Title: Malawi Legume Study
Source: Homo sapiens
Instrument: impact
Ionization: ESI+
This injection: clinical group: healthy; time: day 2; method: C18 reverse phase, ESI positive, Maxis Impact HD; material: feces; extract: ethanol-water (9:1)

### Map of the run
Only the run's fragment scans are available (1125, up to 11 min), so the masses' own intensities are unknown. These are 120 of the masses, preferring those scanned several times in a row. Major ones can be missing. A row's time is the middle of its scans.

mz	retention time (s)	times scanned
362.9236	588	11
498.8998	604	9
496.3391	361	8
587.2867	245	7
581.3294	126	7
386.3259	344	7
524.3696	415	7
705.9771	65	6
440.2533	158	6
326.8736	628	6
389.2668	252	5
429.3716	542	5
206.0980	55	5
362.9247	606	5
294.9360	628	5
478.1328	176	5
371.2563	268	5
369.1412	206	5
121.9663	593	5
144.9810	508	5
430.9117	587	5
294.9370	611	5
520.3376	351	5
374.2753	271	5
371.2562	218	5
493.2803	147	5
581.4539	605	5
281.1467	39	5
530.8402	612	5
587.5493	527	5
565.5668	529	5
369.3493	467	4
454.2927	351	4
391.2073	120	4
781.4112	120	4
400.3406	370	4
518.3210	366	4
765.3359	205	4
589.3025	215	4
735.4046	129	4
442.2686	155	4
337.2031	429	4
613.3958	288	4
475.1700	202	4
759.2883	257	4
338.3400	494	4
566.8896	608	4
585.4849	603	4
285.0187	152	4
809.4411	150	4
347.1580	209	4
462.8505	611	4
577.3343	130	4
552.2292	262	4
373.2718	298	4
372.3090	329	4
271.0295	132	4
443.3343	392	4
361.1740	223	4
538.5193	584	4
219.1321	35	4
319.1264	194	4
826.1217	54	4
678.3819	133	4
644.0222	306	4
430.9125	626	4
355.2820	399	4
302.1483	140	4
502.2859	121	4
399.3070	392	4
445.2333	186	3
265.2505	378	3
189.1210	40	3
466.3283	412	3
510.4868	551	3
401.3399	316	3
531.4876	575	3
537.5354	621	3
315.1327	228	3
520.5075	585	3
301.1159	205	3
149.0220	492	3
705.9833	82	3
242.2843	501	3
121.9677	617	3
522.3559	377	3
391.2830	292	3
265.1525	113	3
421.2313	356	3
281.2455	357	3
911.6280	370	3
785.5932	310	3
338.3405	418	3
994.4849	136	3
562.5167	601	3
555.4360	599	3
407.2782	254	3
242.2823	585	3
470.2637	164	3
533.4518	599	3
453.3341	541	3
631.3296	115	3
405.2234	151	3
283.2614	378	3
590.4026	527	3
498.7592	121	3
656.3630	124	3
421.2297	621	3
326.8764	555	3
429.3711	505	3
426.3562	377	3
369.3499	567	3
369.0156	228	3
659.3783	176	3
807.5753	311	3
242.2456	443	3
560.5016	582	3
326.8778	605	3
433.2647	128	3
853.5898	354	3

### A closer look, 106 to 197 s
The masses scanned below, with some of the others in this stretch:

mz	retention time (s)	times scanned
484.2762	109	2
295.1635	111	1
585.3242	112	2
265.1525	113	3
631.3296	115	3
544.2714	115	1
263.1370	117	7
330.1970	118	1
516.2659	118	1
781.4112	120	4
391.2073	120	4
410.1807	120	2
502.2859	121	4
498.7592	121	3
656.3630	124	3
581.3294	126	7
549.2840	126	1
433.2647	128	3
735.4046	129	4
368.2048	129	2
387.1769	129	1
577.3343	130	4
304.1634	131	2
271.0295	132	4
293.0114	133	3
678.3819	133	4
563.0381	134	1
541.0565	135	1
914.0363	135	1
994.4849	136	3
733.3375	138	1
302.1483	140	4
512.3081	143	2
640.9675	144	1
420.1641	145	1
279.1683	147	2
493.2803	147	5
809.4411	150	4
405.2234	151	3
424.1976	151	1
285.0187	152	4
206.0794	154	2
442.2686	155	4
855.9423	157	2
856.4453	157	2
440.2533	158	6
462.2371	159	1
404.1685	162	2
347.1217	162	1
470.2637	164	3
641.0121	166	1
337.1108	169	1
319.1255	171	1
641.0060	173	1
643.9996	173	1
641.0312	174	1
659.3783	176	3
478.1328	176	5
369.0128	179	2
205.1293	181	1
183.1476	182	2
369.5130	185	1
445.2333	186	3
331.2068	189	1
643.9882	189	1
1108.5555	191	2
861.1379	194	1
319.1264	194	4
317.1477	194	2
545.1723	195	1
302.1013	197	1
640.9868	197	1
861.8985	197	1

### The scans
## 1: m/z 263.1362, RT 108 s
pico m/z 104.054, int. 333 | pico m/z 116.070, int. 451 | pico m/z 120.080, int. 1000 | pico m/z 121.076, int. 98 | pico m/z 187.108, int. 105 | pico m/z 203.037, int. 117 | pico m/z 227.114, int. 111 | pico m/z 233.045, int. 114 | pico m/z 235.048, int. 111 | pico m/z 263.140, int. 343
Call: Precursor loses 2 H2O to 227.114. Low-mass fragments fit 116.070 C5H10NO2+.

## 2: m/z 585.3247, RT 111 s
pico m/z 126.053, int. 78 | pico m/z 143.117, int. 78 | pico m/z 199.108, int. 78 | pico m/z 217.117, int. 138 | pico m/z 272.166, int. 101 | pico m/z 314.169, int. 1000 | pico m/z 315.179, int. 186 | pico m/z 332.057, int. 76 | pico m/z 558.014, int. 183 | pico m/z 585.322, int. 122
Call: Likely formula C26H44N6O9 ([M+H]+, ion C26H45N6O9+). Estimated probability 0.90. Likely class: Polypeptides. A better scan would help confirm this.
Annotated peaks: 585.322 precursor; 272.166 C17H22NO2+; 199.108 C9H15N2O3+
Ranked candidates for C26H44N6O9 [M+H]+: CC(N)C(=O)NC(C(=O)NC(C(=O)N1CCCC1C(=O)N1CCCC1C(=O)NC(C(=O)O)C(C)O)C(C)O)C(C)C (in silico) (14%); not listed (86%)

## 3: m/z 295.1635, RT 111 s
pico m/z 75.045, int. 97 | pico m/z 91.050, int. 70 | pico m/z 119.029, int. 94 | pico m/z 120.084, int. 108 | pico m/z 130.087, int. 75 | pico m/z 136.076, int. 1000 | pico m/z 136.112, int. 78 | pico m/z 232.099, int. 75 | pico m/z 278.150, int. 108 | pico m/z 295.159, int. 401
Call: [M+H]+ of C15H22N2O4; a weak lead is H-Tyr-Leu-OH, CC(C)CC(NC(=O)C(N)Cc1ccc(O)cc1)C(=O)O or something close to it. Estimated probability 0.61.
Annotated peaks: 136.112 C9H14N+ loss of C6H9NO4; 136.076 C8H10NO+ loss of C7H13NO3; 130.087 C6H12NO2+ loss of C9H11NO2; 91.050 C2H7N2O2+; 75.045 C3H7O2+
Ranked candidates for C15H22N2O4 [M+H]+: H-Tyr-Leu-OH, CC(C)CC(NC(=O)C(N)Cc1ccc(O)cc1)C(=O)O (10%); not listed (90%)

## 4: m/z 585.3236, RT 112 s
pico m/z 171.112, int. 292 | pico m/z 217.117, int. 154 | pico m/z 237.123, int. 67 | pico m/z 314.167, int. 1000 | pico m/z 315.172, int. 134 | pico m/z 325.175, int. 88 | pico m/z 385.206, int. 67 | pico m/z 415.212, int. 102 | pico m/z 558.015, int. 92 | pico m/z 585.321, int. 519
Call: Likely formula C26H44N6O9 ([M+H]+, ion C26H45N6O9+). Estimated probability 0.88. Likely class: Polypeptides. A better scan would help confirm this.
Annotated peaks: 585.321 precursor; 325.175 C16H25N2O5+; 237.123 C12H17N2O3+; 171.112 C8H15N2O2+
Ranked candidates for C26H44N6O9 [M+H]+: CC(N)C(=O)NC(C(=O)NC(C(=O)N1CCCC1C(=O)N1CCCC1C(=O)NC(C(=O)O)C(C)O)C(C)O)C(C)C (in silico) (12%); not listed (88%)

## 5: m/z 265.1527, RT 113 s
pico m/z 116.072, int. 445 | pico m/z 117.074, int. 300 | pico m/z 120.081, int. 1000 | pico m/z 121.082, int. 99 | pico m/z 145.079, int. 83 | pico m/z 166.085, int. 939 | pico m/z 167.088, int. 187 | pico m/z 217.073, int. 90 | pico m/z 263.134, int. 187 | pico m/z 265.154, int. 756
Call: Tentative composition C14H21N2O3+. A better scan would help confirm this. Estimated probability 0.72.
Annotated peaks: 265.154 precursor; 166.085 C9H12NO2+ loss of C5H9NO; 120.081 C8H10N+ loss of C6H11NO3; 116.072 C5H10NO2+ loss of C9H11NO
Ranked candidates for C14H20N2O3 [M+H]+: 2-(5-aminopentanoylamino)-3-phenylpropanoic acid, NCCCCC(=O)NC(Cc1ccccc1)C(=O)O (14%); 2-(4-aminopentanoylamino)-3-phenylpropanoic acid, CC(N)CCC(=O)NC(Cc1ccccc1)C(=O)O (3%); not listed (83%)

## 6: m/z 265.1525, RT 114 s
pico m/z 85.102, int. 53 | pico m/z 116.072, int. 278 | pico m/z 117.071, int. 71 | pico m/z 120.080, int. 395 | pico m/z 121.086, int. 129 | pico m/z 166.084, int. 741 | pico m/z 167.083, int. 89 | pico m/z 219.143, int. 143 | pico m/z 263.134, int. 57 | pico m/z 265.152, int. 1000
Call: Low-mass fragments fit 116.072 C5H10NO2+, 85.102 C6H13+. Tentative formulas, best first: C9H21N4O5+, score 0.11.

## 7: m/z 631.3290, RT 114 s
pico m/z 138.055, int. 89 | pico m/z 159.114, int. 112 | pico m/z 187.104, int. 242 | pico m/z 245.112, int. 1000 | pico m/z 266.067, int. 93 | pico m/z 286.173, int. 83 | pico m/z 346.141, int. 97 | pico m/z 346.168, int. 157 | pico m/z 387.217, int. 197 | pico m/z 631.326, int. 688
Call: Likely formula C27H46N6O11 ([M+H]+, ion C27H47N6O11+). A better scan would help confirm this. Estimated probability 0.77.
Annotated peaks: 631.326 precursor; 286.173 C8H24N5O6+; 159.114 C7H15N2O2+; 138.055 C7H8NO2+

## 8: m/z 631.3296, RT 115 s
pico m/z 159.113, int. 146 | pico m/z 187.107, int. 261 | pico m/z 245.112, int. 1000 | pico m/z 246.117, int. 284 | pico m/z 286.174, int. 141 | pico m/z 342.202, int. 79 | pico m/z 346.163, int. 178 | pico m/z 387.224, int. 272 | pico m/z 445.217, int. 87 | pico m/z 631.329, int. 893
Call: Likely formula C27H46N6O11 ([M+H]+, ion C27H47N6O11+). A better scan would help confirm this. Estimated probability 0.78.
Annotated peaks: 631.329 precursor; 342.202 C16H28N3O5+; 159.113 C7H15N2O2+

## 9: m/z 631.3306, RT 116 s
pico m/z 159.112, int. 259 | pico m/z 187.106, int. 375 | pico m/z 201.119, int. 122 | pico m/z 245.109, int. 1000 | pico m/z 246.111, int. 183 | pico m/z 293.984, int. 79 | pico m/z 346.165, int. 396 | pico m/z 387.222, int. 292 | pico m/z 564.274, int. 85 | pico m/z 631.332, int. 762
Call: Likely formula C27H46N6O11 ([M+H]+, ion C27H47N6O11+). A better scan would help confirm this. Estimated probability 0.78.
Annotated peaks: 631.332 precursor; 293.984 C6H4N3O11+; 159.112 C7H15N2O2+

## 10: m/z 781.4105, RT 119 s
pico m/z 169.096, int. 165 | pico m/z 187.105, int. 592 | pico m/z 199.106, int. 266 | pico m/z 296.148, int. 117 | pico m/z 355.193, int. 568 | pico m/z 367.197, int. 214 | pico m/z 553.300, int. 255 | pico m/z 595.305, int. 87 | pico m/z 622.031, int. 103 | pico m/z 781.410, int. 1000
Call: Tentative composition C35H57N8O12+. Estimated probability 0.59.

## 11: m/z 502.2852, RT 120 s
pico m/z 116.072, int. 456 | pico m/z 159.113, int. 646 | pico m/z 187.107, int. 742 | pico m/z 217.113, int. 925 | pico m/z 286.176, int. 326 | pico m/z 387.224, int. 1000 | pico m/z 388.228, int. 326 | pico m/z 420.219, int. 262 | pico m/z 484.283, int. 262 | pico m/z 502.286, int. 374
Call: Likely formula C22H39N5O8 ([M+H]+, ion C22H40N5O8+). A better scan would help confirm this. Estimated probability 0.92.
Annotated peaks: 502.286 precursor; 387.224 C17H31N4O6+ loss of C5H9NO2; 286.176 C13H24N3O4+; 187.107 C8H15N2O3+; 159.113 C7H15N2O2+
Ranked candidates for C22H39N5O8 [M+H]+: CC(C)C(NC(=O)C(N)CO)C(=O)NC(C(=O)NC(C(=O)N1CCCC1C(=O)O)C(C)O)C(C)C (31%); not listed (69%)

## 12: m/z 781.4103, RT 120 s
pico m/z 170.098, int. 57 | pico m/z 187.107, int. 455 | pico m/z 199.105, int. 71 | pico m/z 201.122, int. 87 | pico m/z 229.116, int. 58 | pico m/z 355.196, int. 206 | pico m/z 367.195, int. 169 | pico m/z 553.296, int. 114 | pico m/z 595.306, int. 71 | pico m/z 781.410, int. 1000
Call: Tentative composition C35H57N8O12+. Estimated probability 0.59.
Annotated peaks: 781.410 precursor; 187.107 C8H15N2O3+

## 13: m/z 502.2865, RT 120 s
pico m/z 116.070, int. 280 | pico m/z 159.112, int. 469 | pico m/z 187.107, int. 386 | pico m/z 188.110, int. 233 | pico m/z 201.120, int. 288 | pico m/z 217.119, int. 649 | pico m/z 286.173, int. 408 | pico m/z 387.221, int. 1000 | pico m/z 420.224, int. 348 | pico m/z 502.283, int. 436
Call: Likely formula C22H39N5O8 ([M+H]+, ion C22H40N5O8+). A better scan would help confirm this. Estimated probability 0.93.
Annotated peaks: 502.283 precursor; 420.224 C20H30N5O5+; 387.221 C17H31N4O6+ loss of C5H9NO2; 286.173 C8H24N5O6+; 217.119 C9H17N2O4+; 187.107 C8H15N2O3+; 116.070 C5H10NO2+
Ranked candidates for C22H39N5O8 [M+H]+: CC(C)C(NC(=O)C(N)CO)C(=O)NC(C(=O)NC(C(=O)N1CCCC1C(=O)O)C(C)O)C(C)C (31%); not listed (69%)

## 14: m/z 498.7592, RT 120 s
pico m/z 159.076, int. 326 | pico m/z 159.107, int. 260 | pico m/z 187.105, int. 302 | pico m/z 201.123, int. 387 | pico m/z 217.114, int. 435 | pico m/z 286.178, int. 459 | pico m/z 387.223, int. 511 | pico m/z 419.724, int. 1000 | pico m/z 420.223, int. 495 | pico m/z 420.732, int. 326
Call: No confident match or formula.

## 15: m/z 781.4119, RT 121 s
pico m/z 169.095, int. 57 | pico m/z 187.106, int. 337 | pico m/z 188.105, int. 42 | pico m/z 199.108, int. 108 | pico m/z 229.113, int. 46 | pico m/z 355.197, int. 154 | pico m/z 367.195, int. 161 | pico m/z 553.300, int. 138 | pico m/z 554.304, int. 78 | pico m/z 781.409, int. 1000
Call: Tentative composition C35H57N8O12+. Estimated probability 0.59.
Annotated peaks: 781.409 precursor; 229.113 C5H17N4O6+; 199.108 C9H15N2O3+

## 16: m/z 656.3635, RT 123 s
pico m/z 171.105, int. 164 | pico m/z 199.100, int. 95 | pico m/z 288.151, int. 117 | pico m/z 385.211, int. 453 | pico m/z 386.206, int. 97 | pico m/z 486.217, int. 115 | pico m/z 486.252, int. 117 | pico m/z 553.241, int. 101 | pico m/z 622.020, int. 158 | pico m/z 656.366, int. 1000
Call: Likely formula C29H49N7O10 ([M+H]+, ion C29H50N7O10+). A better scan would help confirm this. Estimated probability 0.79.
Annotated peaks: 656.366 precursor; 486.217 C20H32N5O9+ loss of C9H18N2O
Ranked candidates for C29H49N7O10 [M+H]+: CC(N)C(=O)NC(C(=O)NC(C(=O)N1CCCC1C(=O)N1CCCC1C(=O)NC(C(=O)NC(C)C(=O)O)C(C)O)C(C)O)C(C)C (in silico) (11%); not listed (89%)

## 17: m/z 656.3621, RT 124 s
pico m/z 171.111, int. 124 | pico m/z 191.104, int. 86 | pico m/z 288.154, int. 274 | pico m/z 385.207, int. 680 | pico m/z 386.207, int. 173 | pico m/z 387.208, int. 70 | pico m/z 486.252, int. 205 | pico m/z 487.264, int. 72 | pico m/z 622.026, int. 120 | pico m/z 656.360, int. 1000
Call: Likely formula C29H49N7O10 ([M+H]+, ion C29H50N7O10+). A better scan would help confirm this. Estimated probability 0.87.
Annotated peaks: 656.360 precursor; 487.264 C23H39N2O9+ loss of C6H11N5O
Ranked candidates for C29H49N7O10 [M+H]+: CC(N)C(=O)NC(C(=O)NC(C(=O)N1CCCC1C(=O)N1CCCC1C(=O)NC(C(=O)NC(C)C(=O)O)C(C)O)C(C)O)C(C)C (in silico) (12%); not listed (88%)

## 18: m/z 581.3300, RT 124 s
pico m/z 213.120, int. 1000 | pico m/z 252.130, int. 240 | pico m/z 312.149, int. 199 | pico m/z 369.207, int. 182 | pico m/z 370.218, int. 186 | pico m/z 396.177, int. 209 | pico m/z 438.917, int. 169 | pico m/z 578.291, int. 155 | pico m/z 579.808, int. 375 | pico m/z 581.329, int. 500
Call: Tentative composition C27H45N6O8+. Estimated probability 0.52.
Annotated peaks: 581.329 precursor; 396.177 C18H26N3O7+ loss of C9H19N3O; 252.130 C7H18N5O5+; 213.120 C5H17N4O5+

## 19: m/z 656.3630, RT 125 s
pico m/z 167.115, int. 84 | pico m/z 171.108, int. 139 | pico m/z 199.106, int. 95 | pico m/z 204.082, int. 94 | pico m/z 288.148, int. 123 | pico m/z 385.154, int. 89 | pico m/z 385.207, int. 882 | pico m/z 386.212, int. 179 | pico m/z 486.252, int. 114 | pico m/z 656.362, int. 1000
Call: Likely formula C29H49N7O10 ([M+H]+, ion C29H50N7O10+). A better scan would help confirm this. Estimated probability 0.86.
Annotated peaks: 656.362 precursor; 385.154 C12H25N4O10+; 288.148 C19H18N3+; 204.082 C15H10N+
Ranked candidates for C29H49N7O10 [M+H]+: CC(N)C(=O)NC(C(=O)NC(C(=O)N1CCCC1C(=O)N1CCCC1C(=O)NC(C(=O)NC(C)C(=O)O)C(C)O)C(C)O)C(C)C (in silico) (12%); not listed (88%)

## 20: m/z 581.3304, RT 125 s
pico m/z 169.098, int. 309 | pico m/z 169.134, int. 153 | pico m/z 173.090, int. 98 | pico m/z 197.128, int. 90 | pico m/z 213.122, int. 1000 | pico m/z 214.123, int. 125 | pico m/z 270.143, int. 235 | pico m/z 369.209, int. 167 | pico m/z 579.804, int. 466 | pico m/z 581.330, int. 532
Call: Tentative composition C27H45N6O8+. Estimated probability 0.52.
Annotated peaks: 581.330 precursor; 197.128 C10H17N2O2+; 169.134 C9H17N2O+; 169.098 C8H13N2O2+

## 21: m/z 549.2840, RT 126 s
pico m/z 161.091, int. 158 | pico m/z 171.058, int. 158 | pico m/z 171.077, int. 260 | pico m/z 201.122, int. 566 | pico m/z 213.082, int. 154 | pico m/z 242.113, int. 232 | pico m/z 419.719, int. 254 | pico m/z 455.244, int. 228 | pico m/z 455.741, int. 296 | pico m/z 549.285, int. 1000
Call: Low-mass fragments fit 161.091 C6H13N2O3+.

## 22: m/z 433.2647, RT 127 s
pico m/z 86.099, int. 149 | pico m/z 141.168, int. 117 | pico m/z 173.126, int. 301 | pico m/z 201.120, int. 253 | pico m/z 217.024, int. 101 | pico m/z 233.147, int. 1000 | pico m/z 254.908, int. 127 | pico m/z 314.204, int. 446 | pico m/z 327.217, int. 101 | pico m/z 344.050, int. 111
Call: Tentative composition C19H37N4O7+. A better scan would help confirm this. Some main peaks are unassigned, so the spectrum may be mixed.

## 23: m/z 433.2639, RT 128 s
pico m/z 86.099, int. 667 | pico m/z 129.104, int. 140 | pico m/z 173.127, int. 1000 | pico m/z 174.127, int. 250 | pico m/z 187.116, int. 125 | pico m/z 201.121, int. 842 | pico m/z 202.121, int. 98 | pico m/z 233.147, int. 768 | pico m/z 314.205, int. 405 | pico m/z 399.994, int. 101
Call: Tentative composition C19H37N4O7+. A better scan would help confirm this.

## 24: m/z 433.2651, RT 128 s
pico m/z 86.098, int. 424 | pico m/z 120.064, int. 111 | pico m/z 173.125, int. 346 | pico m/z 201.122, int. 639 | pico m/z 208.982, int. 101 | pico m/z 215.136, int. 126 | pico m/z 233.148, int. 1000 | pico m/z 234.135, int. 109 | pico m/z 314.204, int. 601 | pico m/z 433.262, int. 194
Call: Tentative composition C19H37N4O7+. Estimated probability 0.54.
Annotated peaks: 433.262 precursor; 234.135 C10H20NO5+ loss of C9H17N3O2; 233.148 C10H21N2O4+; 201.122 C9H17N2O3+

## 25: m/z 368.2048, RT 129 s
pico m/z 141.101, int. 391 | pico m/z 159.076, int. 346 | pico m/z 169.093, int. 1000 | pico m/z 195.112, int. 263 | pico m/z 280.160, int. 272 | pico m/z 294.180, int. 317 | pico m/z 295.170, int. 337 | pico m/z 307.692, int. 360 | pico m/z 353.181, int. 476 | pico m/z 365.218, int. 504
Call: No confident match or formula.

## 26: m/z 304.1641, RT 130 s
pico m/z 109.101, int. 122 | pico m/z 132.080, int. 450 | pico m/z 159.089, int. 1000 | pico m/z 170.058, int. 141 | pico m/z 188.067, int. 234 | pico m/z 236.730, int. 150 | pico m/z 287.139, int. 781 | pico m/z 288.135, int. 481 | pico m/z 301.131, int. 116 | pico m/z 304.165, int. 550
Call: Likely formula C16H21N3O3 ([M+H]+, ion C16H22N3O3+). Estimated probability 0.76.
Annotated peaks: 304.165 precursor; 288.135 C15H18N3O3+ loss of CH4; 287.139 C16H19N2O3+ loss of NH3; 132.080 C9H10N+ loss of C7H12N2O3; 109.101 C8H13+ loss of C8H9N3O3
Ranked candidates for C16H21N3O3 [M+H]+: tryptophylvaline, CC(C)C(NC(=O)C(N)Cc1c[nH]c2ccccc12)C(=O)O (11%); COC(=O)C(C)(C)NC(=O)C(N)Cc1c[nH]c2ccccc12 (in silico) (6%); CCCC(NC(=O)C(N)Cc1c[nH]c2ccccc12)C(=O)O (in silico) (3%); not listed (80%)

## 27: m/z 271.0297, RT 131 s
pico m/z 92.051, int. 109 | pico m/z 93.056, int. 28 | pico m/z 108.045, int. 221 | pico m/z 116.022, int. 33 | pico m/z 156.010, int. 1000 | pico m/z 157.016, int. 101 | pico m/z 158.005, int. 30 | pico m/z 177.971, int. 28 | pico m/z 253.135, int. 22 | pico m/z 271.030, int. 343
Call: [M+H]+, C9H10N4O2S2, Cc1nnc(NS(=O)(=O)c2ccc(N)cc2)s1, sulfamethizole [level 2].
Annotated peaks: 271.030 precursor; 108.045 C6H6NO+ loss of C3H5N3OS2

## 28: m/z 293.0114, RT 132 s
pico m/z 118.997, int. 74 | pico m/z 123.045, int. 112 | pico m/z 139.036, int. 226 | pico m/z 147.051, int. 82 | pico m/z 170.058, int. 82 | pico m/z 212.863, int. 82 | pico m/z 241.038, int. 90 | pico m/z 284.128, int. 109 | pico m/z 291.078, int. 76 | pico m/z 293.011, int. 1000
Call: Appears at about the same time as scan 27, and the two masses fit one molecule, C9H10N4O2S2, as [M+H]+ there and [M+Na]+ here. So this ion is probably C9H10N4NaO2S2+.

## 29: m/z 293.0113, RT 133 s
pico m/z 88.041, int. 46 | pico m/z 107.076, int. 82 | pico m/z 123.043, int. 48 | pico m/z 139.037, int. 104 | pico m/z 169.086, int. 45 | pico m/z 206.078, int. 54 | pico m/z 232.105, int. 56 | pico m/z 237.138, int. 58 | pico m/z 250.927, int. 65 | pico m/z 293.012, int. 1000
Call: Elutes with scan 27, and together they fit one molecule, C9H10N4O2S2, as [M+H]+ there and [M+Na]+ here. So this ion is probably C9H10N4NaO2S2+.

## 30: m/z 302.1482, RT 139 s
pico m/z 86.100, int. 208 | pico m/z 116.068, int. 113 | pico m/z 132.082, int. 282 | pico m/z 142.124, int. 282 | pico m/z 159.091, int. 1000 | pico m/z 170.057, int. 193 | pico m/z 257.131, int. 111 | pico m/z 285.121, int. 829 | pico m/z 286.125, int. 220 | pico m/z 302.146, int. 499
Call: [M+H]+ of C16H19N3O3; a weak lead is trp-pro, NC(Cc1c[nH]c2ccccc12)C(=O)N1CCCC1C(=O)O or something close to it. A better scan would help confirm this. Estimated probability 0.50.
Annotated peaks: 170.057 C6H8N3O3+ loss of C10H12; 159.091 C10H11N2+ loss of C6H9NO3; 142.124 C8H16NO+ loss of C8H4N2O2; 132.082 C9H10N+ loss of C7H10N2O3
Ranked candidates for C16H19N3O3 [M+H]+: trp-pro, NC(Cc1c[nH]c2ccccc12)C(=O)N1CCCC1C(=O)O (35%); COC(=O)C1(NC(=O)C(N)Cc2c[nH]c3ccccc23)CC1 (4%); NC(Cc1cc2ccccc2[nH]1)C(=O)N1CCCC1C(=O)O (3%); not listed (58%)

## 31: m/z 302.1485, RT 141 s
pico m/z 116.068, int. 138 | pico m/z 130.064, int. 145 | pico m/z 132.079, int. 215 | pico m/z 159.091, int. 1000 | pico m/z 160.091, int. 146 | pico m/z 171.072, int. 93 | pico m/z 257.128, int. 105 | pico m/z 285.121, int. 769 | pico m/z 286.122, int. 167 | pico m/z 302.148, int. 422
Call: Likely trp-pro, NC(Cc1c[nH]c2ccccc12)C(=O)N1CCCC1C(=O)O or a close isomer (C16H19N3O3, [M+H]+). Estimated probability 0.88. Likely class: Carboxylic acids and derivatives.
Annotated peaks: 302.148 precursor; 257.128 C15H17N2O2+ loss of CH3NO; 159.091 C10H11N2+ loss of C6H9NO3

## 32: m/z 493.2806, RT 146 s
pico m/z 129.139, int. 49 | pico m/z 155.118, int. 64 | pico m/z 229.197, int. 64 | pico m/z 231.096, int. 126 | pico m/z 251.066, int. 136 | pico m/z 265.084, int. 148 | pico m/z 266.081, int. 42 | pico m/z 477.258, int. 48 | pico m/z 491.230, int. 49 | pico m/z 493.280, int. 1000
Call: The ion is C28H37N4O4+. A better scan would help confirm this.

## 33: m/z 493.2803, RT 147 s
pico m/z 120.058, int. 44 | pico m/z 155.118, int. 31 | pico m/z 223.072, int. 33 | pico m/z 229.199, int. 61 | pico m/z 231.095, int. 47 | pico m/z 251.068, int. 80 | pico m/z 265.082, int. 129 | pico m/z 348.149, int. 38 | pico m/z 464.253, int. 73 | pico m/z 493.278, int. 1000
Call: The ion is C28H37N4O4+. A better scan would help confirm this.

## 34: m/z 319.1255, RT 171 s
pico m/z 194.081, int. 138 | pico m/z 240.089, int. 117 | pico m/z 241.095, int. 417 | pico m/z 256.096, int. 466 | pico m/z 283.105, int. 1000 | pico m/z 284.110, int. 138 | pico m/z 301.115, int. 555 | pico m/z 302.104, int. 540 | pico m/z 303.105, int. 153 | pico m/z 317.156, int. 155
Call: Precursor loses H2O to 301.115, 2 H2O to 283.105.

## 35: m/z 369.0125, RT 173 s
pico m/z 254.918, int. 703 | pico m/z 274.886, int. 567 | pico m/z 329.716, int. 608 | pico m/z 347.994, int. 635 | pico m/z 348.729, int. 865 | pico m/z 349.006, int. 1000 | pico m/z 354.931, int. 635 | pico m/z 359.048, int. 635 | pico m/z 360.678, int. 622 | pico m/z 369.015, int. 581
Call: Tentative composition C15H8ClF6O2+. Some main peaks are unassigned, so the spectrum may be mixed.

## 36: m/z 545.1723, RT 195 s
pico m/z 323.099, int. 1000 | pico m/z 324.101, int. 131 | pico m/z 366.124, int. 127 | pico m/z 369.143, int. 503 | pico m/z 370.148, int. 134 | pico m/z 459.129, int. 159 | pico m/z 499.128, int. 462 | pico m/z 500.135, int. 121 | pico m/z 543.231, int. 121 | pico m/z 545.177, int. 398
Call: Precursor loses C2H6O to 499.128, C6H8O6 to 369.143.

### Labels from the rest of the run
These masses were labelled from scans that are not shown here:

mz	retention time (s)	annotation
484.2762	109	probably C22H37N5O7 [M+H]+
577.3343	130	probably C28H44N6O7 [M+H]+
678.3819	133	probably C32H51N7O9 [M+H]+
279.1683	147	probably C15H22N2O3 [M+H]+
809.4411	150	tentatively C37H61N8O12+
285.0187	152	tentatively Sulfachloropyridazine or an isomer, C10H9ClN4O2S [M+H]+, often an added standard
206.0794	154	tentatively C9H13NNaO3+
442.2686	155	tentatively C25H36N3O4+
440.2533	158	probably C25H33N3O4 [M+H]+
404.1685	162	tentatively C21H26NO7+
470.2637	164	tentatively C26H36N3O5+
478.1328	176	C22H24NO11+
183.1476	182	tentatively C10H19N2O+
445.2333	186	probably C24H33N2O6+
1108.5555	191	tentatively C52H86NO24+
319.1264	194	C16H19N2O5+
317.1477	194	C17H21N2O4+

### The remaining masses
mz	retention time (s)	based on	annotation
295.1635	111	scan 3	tentatively H-Tyr-Leu-OH or an isomer, C15H22N2O4 [M+H]+
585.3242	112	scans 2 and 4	probably C26H44N6O9 [M+H]+
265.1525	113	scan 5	tentatively C14H21N2O3+
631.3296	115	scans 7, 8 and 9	probably C27H46N6O11 [M+H]+
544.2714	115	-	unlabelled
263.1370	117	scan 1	unlabelled
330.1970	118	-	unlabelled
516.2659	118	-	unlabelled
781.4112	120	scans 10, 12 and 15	tentatively C35H57N8O12+
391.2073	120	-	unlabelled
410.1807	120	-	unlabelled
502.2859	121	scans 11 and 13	probably C22H39N5O8 [M+H]+
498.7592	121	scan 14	unlabelled
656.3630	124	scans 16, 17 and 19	probably C29H49N7O10 [M+H]+
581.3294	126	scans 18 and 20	tentatively C27H45N6O8+
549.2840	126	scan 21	unlabelled
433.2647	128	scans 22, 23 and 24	tentatively C19H37N4O7+ (the spectrum may be mixed)
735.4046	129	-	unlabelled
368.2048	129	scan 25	unlabelled
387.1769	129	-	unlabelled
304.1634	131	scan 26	probably C16H21N3O3 [M+H]+
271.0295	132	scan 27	putatively sulfamethizole, C9H10N4O2S2 [M+H]+, often an added standard
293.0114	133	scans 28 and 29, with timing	probably [M+Na]+ of the molecule that gives 271.0295 (putatively sulfamethizole), often an added standard
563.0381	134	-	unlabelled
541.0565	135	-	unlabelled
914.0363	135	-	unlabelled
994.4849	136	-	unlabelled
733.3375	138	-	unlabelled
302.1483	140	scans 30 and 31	likely trp-pro or an isomer, C16H19N3O3 [M+H]+
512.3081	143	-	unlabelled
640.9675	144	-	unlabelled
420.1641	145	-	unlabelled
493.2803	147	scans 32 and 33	probably C28H37N4O4+
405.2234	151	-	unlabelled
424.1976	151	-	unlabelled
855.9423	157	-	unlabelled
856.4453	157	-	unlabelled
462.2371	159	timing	probably [M+Na]+ of the molecule that gives 440.2533 (C25H33N3O4)
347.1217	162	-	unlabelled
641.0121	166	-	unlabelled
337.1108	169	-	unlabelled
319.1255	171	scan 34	unlabelled
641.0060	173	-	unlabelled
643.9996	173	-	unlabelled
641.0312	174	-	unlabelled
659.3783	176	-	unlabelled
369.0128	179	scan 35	tentatively C15H8ClF6O2+ (the spectrum may be mixed)
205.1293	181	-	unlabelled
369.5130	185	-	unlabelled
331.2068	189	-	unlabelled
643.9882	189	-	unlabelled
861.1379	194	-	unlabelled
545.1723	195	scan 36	unlabelled
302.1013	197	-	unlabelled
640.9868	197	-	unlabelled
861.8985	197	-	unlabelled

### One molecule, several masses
- At 132 s, 2 masses probably come from one molecule, putatively sulfamethizole (C9H10N4O2S2), often an added standard: 271.0295 [M+H]+ and 293.0114 [M+Na]+.
- At 158 s, 2 masses probably come from one molecule, C25H33N3O4: 440.2533 [M+H]+ and 462.2371 [M+Na]+.